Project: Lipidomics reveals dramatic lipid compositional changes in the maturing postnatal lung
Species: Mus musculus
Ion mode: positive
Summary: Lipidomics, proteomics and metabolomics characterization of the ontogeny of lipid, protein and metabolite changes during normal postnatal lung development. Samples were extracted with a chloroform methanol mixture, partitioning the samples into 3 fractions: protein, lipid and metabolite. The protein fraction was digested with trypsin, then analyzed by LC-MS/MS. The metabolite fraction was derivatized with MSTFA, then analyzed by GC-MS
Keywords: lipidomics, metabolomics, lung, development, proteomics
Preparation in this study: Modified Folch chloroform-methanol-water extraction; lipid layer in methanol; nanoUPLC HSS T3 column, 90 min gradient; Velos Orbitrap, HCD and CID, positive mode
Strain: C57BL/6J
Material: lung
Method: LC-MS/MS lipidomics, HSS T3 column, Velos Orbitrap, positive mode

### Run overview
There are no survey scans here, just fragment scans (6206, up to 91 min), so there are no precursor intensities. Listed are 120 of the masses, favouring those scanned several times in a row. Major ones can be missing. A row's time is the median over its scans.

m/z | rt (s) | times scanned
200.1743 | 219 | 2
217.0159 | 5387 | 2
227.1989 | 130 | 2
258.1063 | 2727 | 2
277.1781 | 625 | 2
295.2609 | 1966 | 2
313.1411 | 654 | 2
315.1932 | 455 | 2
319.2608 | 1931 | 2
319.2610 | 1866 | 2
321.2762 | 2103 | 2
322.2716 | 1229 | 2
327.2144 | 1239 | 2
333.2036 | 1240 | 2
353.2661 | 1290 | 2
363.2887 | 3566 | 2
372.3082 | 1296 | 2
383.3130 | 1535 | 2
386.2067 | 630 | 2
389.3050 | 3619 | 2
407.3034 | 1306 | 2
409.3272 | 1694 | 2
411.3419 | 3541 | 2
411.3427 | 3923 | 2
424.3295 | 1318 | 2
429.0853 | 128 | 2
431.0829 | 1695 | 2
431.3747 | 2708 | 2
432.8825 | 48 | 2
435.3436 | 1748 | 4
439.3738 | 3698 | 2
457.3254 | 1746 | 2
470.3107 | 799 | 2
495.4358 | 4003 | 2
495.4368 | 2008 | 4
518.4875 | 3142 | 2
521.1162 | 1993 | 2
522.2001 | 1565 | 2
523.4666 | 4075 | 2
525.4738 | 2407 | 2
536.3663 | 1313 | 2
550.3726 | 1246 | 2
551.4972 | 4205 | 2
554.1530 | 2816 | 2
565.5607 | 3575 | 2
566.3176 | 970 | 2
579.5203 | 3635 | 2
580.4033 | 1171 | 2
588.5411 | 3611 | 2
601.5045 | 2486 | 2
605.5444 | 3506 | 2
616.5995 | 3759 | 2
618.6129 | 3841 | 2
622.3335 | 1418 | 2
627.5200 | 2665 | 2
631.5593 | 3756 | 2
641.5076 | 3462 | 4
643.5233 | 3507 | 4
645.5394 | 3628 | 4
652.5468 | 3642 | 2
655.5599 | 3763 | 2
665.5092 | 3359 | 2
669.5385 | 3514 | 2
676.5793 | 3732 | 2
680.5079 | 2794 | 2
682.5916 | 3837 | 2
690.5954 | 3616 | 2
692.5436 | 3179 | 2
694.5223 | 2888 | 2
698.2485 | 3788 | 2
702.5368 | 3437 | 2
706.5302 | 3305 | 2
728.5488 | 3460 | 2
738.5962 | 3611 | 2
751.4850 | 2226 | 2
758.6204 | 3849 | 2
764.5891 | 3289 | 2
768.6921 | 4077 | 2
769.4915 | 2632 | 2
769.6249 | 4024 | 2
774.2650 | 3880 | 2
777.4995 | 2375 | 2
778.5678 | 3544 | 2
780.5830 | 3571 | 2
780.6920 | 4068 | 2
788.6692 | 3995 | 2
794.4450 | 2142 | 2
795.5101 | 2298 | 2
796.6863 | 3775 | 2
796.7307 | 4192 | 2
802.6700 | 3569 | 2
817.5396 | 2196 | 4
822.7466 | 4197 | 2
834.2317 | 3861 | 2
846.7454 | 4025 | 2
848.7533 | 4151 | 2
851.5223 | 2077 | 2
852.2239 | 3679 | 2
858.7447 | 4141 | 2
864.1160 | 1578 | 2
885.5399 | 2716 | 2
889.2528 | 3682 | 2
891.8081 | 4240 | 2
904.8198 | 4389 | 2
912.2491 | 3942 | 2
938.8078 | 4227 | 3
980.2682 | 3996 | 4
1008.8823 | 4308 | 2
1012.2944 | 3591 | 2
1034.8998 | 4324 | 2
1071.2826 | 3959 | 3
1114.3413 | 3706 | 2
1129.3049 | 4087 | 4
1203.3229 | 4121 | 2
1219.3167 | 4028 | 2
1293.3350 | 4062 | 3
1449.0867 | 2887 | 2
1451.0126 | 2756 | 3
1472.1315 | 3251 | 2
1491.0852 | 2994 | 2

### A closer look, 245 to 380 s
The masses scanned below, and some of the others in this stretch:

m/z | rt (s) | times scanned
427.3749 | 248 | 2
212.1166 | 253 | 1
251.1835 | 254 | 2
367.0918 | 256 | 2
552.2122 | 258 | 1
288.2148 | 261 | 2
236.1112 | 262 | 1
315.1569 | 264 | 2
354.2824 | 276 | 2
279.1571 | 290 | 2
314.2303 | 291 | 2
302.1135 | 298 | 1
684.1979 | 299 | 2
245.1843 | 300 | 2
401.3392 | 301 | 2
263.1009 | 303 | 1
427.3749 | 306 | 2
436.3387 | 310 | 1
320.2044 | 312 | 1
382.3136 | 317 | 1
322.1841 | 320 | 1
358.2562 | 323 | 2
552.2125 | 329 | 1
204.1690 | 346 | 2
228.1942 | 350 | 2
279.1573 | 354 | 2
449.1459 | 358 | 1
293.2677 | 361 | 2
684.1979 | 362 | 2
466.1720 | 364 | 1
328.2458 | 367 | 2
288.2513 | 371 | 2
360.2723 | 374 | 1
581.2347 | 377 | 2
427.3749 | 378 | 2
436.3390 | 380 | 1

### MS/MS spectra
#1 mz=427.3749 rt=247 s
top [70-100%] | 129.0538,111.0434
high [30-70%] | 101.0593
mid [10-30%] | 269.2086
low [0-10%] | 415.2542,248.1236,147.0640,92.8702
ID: Ion C26H51O4+, likely [M+H]+ of C26H50O4; structure open. (p = 0.99). Likely class: Fatty Acyls.
Peak formulas, by exact mass:
m/z 269.2086 C16H29O3+
m/z 147.0640 C6H11O4+
m/z 129.0538 C6H9O3+
m/z 111.0434 C6H7O2+
m/z 101.0593 C5H9O2+
Structure candidates for C26H50O4 [M+H]+, most likely first:
21% bis(8-methylnonyl) hexanedioate, CC(C)CCCCCCCOC(=O)CCCCC(=O)OCCCCCCCC(C)C
8% didecyl hexanedioate, CCCCCCCCCCOC(=O)CCCCC(=O)OCCCCCCCCCC
3% bis(5-methyl-2-propan-2-ylhexyl) hexanedioate, CC(C)CCC(COC(=O)CCCCC(=O)OCC(CCC(C)C)C(C)C)C(C)C
68% not listed

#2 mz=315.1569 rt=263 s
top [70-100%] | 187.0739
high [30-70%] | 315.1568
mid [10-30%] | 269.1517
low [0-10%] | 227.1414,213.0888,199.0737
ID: Tentatively CC(=O)c1ccc2c(c1)C(=O)CC1C(C)(C(=O)O)CCCC21C (C19H22O4, [M+H]+). (p = 0.56). Likely class: Prenol lipids.
Peak formulas, by exact mass:
m/z 315.1568 C19H23O4+ precursor
m/z 269.1517 C18H21O2+ (CH2O2 lost)
m/z 227.1414 C16H19O+ (C3H4O3 lost)
m/z 199.0737 C13H11O2+
m/z 187.0739 C12H11O2+
Structure candidates for C19H22O4 [M+H]+, most likely first:
56% CC(=O)c1ccc2c(c1)C(=O)CC1C(C)(C(=O)O)CCCC21C
44% not listed

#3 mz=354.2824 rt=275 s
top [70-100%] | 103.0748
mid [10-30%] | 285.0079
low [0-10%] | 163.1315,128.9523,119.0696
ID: Tentative composition C17H40NO6+. (p = 0.68). Likely class: Organooxygen compounds.
Peak formulas, by exact mass:
m/z 163.1315 C8H19O3+
m/z 119.0696 C5H11O3+
m/z 103.0748 C5H11O2+
Structure candidates for C17H36O6 [M+NH4]+, most likely first:
31% CCCCOCCOCCOCOCCOCCOCCCC
69% not listed

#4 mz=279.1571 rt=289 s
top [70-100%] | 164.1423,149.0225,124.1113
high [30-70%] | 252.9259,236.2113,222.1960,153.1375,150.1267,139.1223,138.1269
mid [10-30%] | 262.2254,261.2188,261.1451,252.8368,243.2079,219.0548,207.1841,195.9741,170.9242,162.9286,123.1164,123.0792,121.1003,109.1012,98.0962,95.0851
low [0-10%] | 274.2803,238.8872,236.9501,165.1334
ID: Tentative composition C16H23O4+.

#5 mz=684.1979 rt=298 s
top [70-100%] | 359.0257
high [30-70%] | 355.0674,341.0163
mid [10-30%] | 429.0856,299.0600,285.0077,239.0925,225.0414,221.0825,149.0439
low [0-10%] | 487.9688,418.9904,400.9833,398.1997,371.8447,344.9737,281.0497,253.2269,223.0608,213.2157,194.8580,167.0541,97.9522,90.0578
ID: Likely siloxane background ion. (p = 0.95)

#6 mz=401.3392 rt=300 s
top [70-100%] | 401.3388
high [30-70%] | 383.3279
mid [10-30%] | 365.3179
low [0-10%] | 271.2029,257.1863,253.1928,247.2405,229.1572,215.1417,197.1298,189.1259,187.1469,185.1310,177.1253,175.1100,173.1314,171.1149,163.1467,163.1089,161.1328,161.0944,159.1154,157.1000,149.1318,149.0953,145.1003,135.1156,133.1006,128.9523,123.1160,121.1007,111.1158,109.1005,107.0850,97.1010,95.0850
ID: Ion C27H45O2+, likely [M+H]+ of C27H44O2; structure open. (p = 0.90).
Peak formulas, by exact mass:
m/z 401.3388 C27H45O2+ precursor
m/z 383.3279 C27H43O+ (H2O lost)
m/z 365.3179 C27H41+ (2 H2O lost)
m/z 271.2029 C19H27O+
m/z 247.2405 C18H31+
m/z 229.1572 C16H21O+
m/z 215.1417 C15H19O+
m/z 189.1259 C13H17O+
m/z 187.1469 C14H19+
m/z 185.1310 C14H17+
m/z 175.1100 C12H15O+
m/z 173.1314 C13H17+
m/z 171.1149 C13H15+
m/z 163.1467 C12H19+
m/z 161.0944 C11H13O+
m/z 159.1154 C12H15+
m/z 157.1000 C12H13+
m/z 149.1318 C11H17+
m/z 149.0953 C10H13O+
m/z 145.1003 C11H13+
m/z 135.1156 C10H15+
m/z 133.1006 C10H13+
m/z 123.1160 C9H15+
m/z 121.1007 C9H13+
m/z 111.1158 C8H15+
m/z 109.1005 C8H13+
m/z 107.0850 C8H11+
m/z 97.1010 C7H13+
m/z 95.0850 C7H11+
Structure candidates for C27H44O2 [M+H]+, most likely first:
15% CC(C)CCCC(C)C1CCC2C3CC(O)C4=CC(=O)CCC4(C)C3CCC12C
8% CC(C)CCCC(C)C1CCC2C3CCC45OC4C(=O)CCC5(C)C3CCC12C
7% CC(C)CCCC(C)C1CCC2C3C(O)CC4=CCC(=O)CC4(C)C3CCC12C
70% not listed

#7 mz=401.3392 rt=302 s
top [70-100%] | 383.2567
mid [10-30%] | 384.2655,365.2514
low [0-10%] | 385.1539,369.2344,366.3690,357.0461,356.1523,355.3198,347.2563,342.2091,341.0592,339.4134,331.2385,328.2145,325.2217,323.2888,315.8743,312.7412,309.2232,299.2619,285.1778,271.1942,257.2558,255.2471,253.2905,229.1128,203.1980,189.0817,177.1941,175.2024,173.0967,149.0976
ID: Composition C27H45O2+; not identified further. A better scan would help confirm this. Some main peaks are unassigned, so the spectrum may be mixed.

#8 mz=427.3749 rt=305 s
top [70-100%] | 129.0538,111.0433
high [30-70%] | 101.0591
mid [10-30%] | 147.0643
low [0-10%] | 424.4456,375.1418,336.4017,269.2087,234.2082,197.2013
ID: Ion C26H51O4+, likely [M+H]+ of C26H50O4; structure open. (p = 0.99).
Peak formulas, by exact mass:
m/z 269.2087 C16H29O3+
m/z 147.0643 C6H11O4+
m/z 129.0538 C6H9O3+
m/z 111.0433 C6H7O2+
m/z 101.0591 C5H9O2+
Structure candidates for C26H50O4 [M+H]+, most likely first:
21% bis(8-methylnonyl) hexanedioate, CC(C)CCCCCCCOC(=O)CCCCC(=O)OCCCCCCCC(C)C
8% didecyl hexanedioate, CCCCCCCCCCOC(=O)CCCCC(=O)OCCCCCCCCCC
3% bis(5-methyl-2-propan-2-ylhexyl) hexanedioate, CC(C)CCC(COC(=O)CCCCC(=O)OCC(CCC(C)C)C(C)C)C(C)C
68% not listed

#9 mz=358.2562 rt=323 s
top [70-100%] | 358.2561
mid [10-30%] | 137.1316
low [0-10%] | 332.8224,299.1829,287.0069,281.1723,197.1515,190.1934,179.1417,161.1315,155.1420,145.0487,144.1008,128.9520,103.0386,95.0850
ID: Ion C19H36NO5+, likely [M+H]+ of C19H35NO5; structure open. (p = 0.85).
Peak formulas, by exact mass:
m/z 358.2561 C19H36NO5+ precursor
m/z 299.1829 C16H27O5+ (C3H9N lost)
m/z 281.1723 C16H25O4+
m/z 197.1515 C12H21O2+
m/z 179.1417 C12H19O+
m/z 161.1315 C12H17+
m/z 155.1420 C10H19O+
m/z 145.0487 C6H9O4+
m/z 144.1008 C7H14NO2+
m/z 137.1316 C10H17+
m/z 103.0386 C4H7O3+
m/z 95.0850 C7H11+

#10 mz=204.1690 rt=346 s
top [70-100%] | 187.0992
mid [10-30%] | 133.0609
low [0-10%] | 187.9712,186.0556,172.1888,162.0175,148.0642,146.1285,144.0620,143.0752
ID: Composition C9H22N3O2+; not identified further. A better scan would help confirm this. Some main peaks are unassigned, so the spectrum may be mixed.

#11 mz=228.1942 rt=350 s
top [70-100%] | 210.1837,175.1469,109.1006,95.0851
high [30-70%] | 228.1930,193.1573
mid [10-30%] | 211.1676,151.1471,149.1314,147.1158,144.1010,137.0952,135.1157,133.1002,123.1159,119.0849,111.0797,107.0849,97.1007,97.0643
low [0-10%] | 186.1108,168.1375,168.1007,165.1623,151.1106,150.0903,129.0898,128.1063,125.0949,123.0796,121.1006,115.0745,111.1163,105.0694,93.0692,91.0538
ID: Composition C13H26NO2+; not identified further. (p = 1.00). Likely class: Fatty Acyls.
Peak formulas, by exact mass:
m/z 228.1930 C13H26NO2+ precursor
m/z 211.1676 C13H23O2+ (NH3 lost)
m/z 210.1837 C13H24NO+ (H2O lost)
m/z 193.1573 C13H21O+ (H2O + NH3 lost)
m/z 175.1469 C13H19+ (2 H2O + NH3 lost)
m/z 168.1375 C10H18NO+ (C3H8O lost)
m/z 165.1623 C12H21+ (CH5NO2 lost)
m/z 151.1471 C11H19+ (C2H7NO2 lost)
m/z 151.1106 C10H15O+
m/z 149.1314 C11H17+
m/z 147.1158 C11H15+
m/z 144.1010 C7H14NO2+ (C6H12 lost)
m/z 135.1157 C10H15+
m/z 133.1002 C10H13+
m/z 128.1063 C7H14NO+
m/z 125.0949 C8H13O+
m/z 123.1159 C9H15+
m/z 123.0796 C8H11O+
m/z 121.1006 C9H13+
m/z 119.0849 C9H11+
m/z 115.0745 C6H11O2+
m/z 111.1163 C8H15+
m/z 111.0797 C7H11O+
m/z 109.1006 C8H13+
m/z 107.0849 C8H11+
m/z 105.0694 C8H9+
m/z 97.1007 C7H13+
m/z 97.0643 C6H9O+
m/z 95.0851 C7H11+
m/z 93.0692 C7H9+
m/z 91.0538 C7H7+

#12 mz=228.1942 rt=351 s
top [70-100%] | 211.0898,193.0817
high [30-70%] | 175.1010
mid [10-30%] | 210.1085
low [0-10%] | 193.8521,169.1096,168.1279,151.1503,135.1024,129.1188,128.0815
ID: Composition C13H26NO2+; not identified further. A better scan would help confirm this. Some main peaks are unassigned, so the spectrum may be mixed.

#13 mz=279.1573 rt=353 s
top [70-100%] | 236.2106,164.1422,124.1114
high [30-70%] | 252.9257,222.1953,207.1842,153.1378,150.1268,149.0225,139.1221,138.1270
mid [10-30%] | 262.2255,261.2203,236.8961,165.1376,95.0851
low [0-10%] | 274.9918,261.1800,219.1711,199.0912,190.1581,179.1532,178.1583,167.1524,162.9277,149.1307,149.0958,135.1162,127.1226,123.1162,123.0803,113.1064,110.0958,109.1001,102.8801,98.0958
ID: Tentative composition C16H23O4+.

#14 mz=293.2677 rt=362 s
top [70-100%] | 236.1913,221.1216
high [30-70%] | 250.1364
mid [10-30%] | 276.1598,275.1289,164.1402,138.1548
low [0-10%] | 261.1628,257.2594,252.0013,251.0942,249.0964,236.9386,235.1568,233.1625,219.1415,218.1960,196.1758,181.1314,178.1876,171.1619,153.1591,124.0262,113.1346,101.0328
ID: Composition C17H33N4+; not identified further. A better scan would help confirm this. Some main peaks are unassigned, so the spectrum may be mixed.

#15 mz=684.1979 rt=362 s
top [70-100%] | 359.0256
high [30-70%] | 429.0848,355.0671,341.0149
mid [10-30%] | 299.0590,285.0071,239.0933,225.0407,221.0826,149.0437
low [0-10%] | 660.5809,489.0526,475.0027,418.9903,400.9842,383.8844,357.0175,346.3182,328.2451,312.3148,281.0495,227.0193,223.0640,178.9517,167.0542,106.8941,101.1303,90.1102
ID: Likely siloxane background ion. (p = 0.95)

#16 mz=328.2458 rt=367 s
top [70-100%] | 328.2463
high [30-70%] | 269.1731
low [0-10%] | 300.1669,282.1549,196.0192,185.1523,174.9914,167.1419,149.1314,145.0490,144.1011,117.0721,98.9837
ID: Ion C18H34NO4+, likely [M+H]+ of C18H33NO4; structure open. (p = 0.91). Likely class: Fatty Acyls.
Peak formulas, by exact mass:
m/z 328.2463 C18H34NO4+ precursor
m/z 269.1731 C15H25O4+ (C3H9N lost)
m/z 167.1419 C11H19O+
m/z 149.1314 C11H17+
m/z 144.1011 C7H14NO2+

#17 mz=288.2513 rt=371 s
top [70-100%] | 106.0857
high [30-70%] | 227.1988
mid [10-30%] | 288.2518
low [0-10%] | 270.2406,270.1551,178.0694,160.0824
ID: [M+H]+ of C16H33NO3; probably Lauryl diethanolamide, CCCCCCCCCCCC(=O)N(CCO)CCO or a near isomer. (p = 0.83). Likely class: Fatty Acyls.
Peak formulas, by exact mass:
m/z 288.2518 C16H34NO3+ precursor
m/z 270.2406 C16H32NO2+ (H2O lost)
m/z 227.1988 C14H27O2+ (C2H7NO lost)
m/z 106.0857 C4H12NO2+
Structure candidates for C16H33NO3 [M+H]+, most likely first:
43% Lauryl diethanolamide, CCCCCCCCCCCC(=O)N(CCO)CCO
57% not listed

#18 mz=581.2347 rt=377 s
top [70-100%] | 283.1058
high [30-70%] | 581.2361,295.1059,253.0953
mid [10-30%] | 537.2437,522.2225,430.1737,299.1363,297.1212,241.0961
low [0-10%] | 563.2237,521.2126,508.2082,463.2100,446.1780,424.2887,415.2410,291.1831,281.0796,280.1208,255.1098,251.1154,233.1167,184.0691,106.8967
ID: Ion C33H33N4O6+, likely [M+H]+ of C33H32N4O6; structure open. (p = 0.73). Likely class: Tetrapyrroles and derivatives.
Peak formulas, by exact mass:
m/z 581.2361 C33H33N4O6+ precursor
m/z 563.2237 C33H31N4O5+ (H2O lost)
m/z 537.2437 C32H33N4O4+ (CO2 lost)
m/z 521.2126 C31H29N4O4+ (C2H4O2 lost)
m/z 508.2082 C32H30NO5+ (CH3N3O lost)
m/z 430.1737 C25H24N3O4+
m/z 299.1363 C17H19N2O3+
m/z 297.1212 C17H17N2O3+
m/z 295.1059 C17H15N2O3+
m/z 283.1058 C16H15N2O3+
m/z 253.0953 C15H13N2O2+
m/z 251.1154 C16H15N2O+
m/z 241.0961 C14H13N2O2+
Structure candidates for C33H32N4O6 [M+H]+, most likely first:
7% C#CC1=C(C)C(=O)NC1=Cc1[nH]c(C=C2N=C(C=C3NC(=O)C(C=C)=C3C)C(C)=C2CCC(=O)O)c(CCC(=O)O)c1C (in silico)
3% C=CC1=C(C)C(=Cc2[nH]c(C=C3NC(=O)C(C=CC(=O)O)=C3C)c(C)c2C=C)N=C1C=C1NC(=O)C(CCC(=O)O)=C1C (in silico)
90% not listed

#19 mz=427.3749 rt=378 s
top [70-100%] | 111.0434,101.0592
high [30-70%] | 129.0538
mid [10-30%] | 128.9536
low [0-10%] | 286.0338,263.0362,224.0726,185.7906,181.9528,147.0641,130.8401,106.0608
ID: Ion C26H51O4+, likely [M+H]+ of C26H50O4; structure open. (p = 0.98). Likely class: Fatty Acyls.
Peak formulas, by exact mass:
m/z 147.0641 C6H11O4+
m/z 129.0538 C6H9O3+
m/z 111.0434 C6H7O2+
m/z 101.0592 C5H9O2+
Structure candidates for C26H50O4 [M+H]+, most likely first:
21% bis(8-methylnonyl) hexanedioate, CC(C)CCCCCCCOC(=O)CCCCC(=O)OCCCCCCCC(C)C
8% didecyl hexanedioate, CCCCCCCCCCOC(=O)CCCCC(=O)OCCCCCCCCCC
3% bis(5-methyl-2-propan-2-ylhexyl) hexanedioate, CC(C)CCC(COC(=O)CCCCC(=O)OCC(CCC(C)C)C(C)C)C(C)C
68% not listed

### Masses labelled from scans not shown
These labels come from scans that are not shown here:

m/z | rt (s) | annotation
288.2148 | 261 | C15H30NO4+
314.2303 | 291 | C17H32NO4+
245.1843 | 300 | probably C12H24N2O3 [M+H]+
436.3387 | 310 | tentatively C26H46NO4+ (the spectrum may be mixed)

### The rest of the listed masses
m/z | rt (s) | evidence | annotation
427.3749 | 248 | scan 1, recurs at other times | probably C26H50O4 [M+H]+ (perhaps background, or a peak's tail)
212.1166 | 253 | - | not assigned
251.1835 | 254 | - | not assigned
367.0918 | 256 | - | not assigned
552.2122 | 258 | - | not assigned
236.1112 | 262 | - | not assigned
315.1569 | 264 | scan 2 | tentatively CC(=O)c1ccc2c(c1)C(=O)CC1C(C)(C(=O)O)CCCC21C, C19H22O4 [M+H]+
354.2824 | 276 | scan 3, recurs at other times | tentatively C17H40NO6+ (perhaps background, or a peak's tail)
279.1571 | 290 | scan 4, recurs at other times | tentatively C16H23O4+ (perhaps background, or a peak's tail)
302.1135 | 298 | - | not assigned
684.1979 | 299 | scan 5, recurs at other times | probably a siloxane background ion (perhaps background, or a peak's tail)
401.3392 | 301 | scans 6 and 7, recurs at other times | probably C27H44O2 [M+H]+ (perhaps background, or a peak's tail)
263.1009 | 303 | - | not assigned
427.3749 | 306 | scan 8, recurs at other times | probably C26H50O4 [M+H]+ (perhaps background, or a peak's tail)
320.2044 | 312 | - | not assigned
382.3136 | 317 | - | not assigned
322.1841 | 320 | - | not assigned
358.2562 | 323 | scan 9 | probably C19H35NO5 [M+H]+
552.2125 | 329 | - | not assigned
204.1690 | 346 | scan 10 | probably C9H22N3O2+ (the spectrum may be mixed)
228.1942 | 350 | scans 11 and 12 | C13H26NO2+
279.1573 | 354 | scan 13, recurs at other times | tentatively C16H23O4+ (perhaps background, or a peak's tail)
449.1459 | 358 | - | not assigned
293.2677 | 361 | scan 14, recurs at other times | probably C17H33N4+ (the spectrum may be mixed) (perhaps background, or a peak's tail)
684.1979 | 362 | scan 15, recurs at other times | probably a siloxane background ion (perhaps background, or a peak's tail)
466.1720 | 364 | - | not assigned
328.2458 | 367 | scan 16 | probably C18H33NO4 [M+H]+
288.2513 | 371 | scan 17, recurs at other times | likely Lauryl diethanolamide or an isomer, C16H33NO3 [M+H]+, usually a lab contaminant (perhaps background, or a peak's tail)
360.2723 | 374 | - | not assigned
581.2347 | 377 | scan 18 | probably C33H32N4O6 [M+H]+
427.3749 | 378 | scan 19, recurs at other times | probably C26H50O4 [M+H]+ (perhaps background, or a peak's tail)
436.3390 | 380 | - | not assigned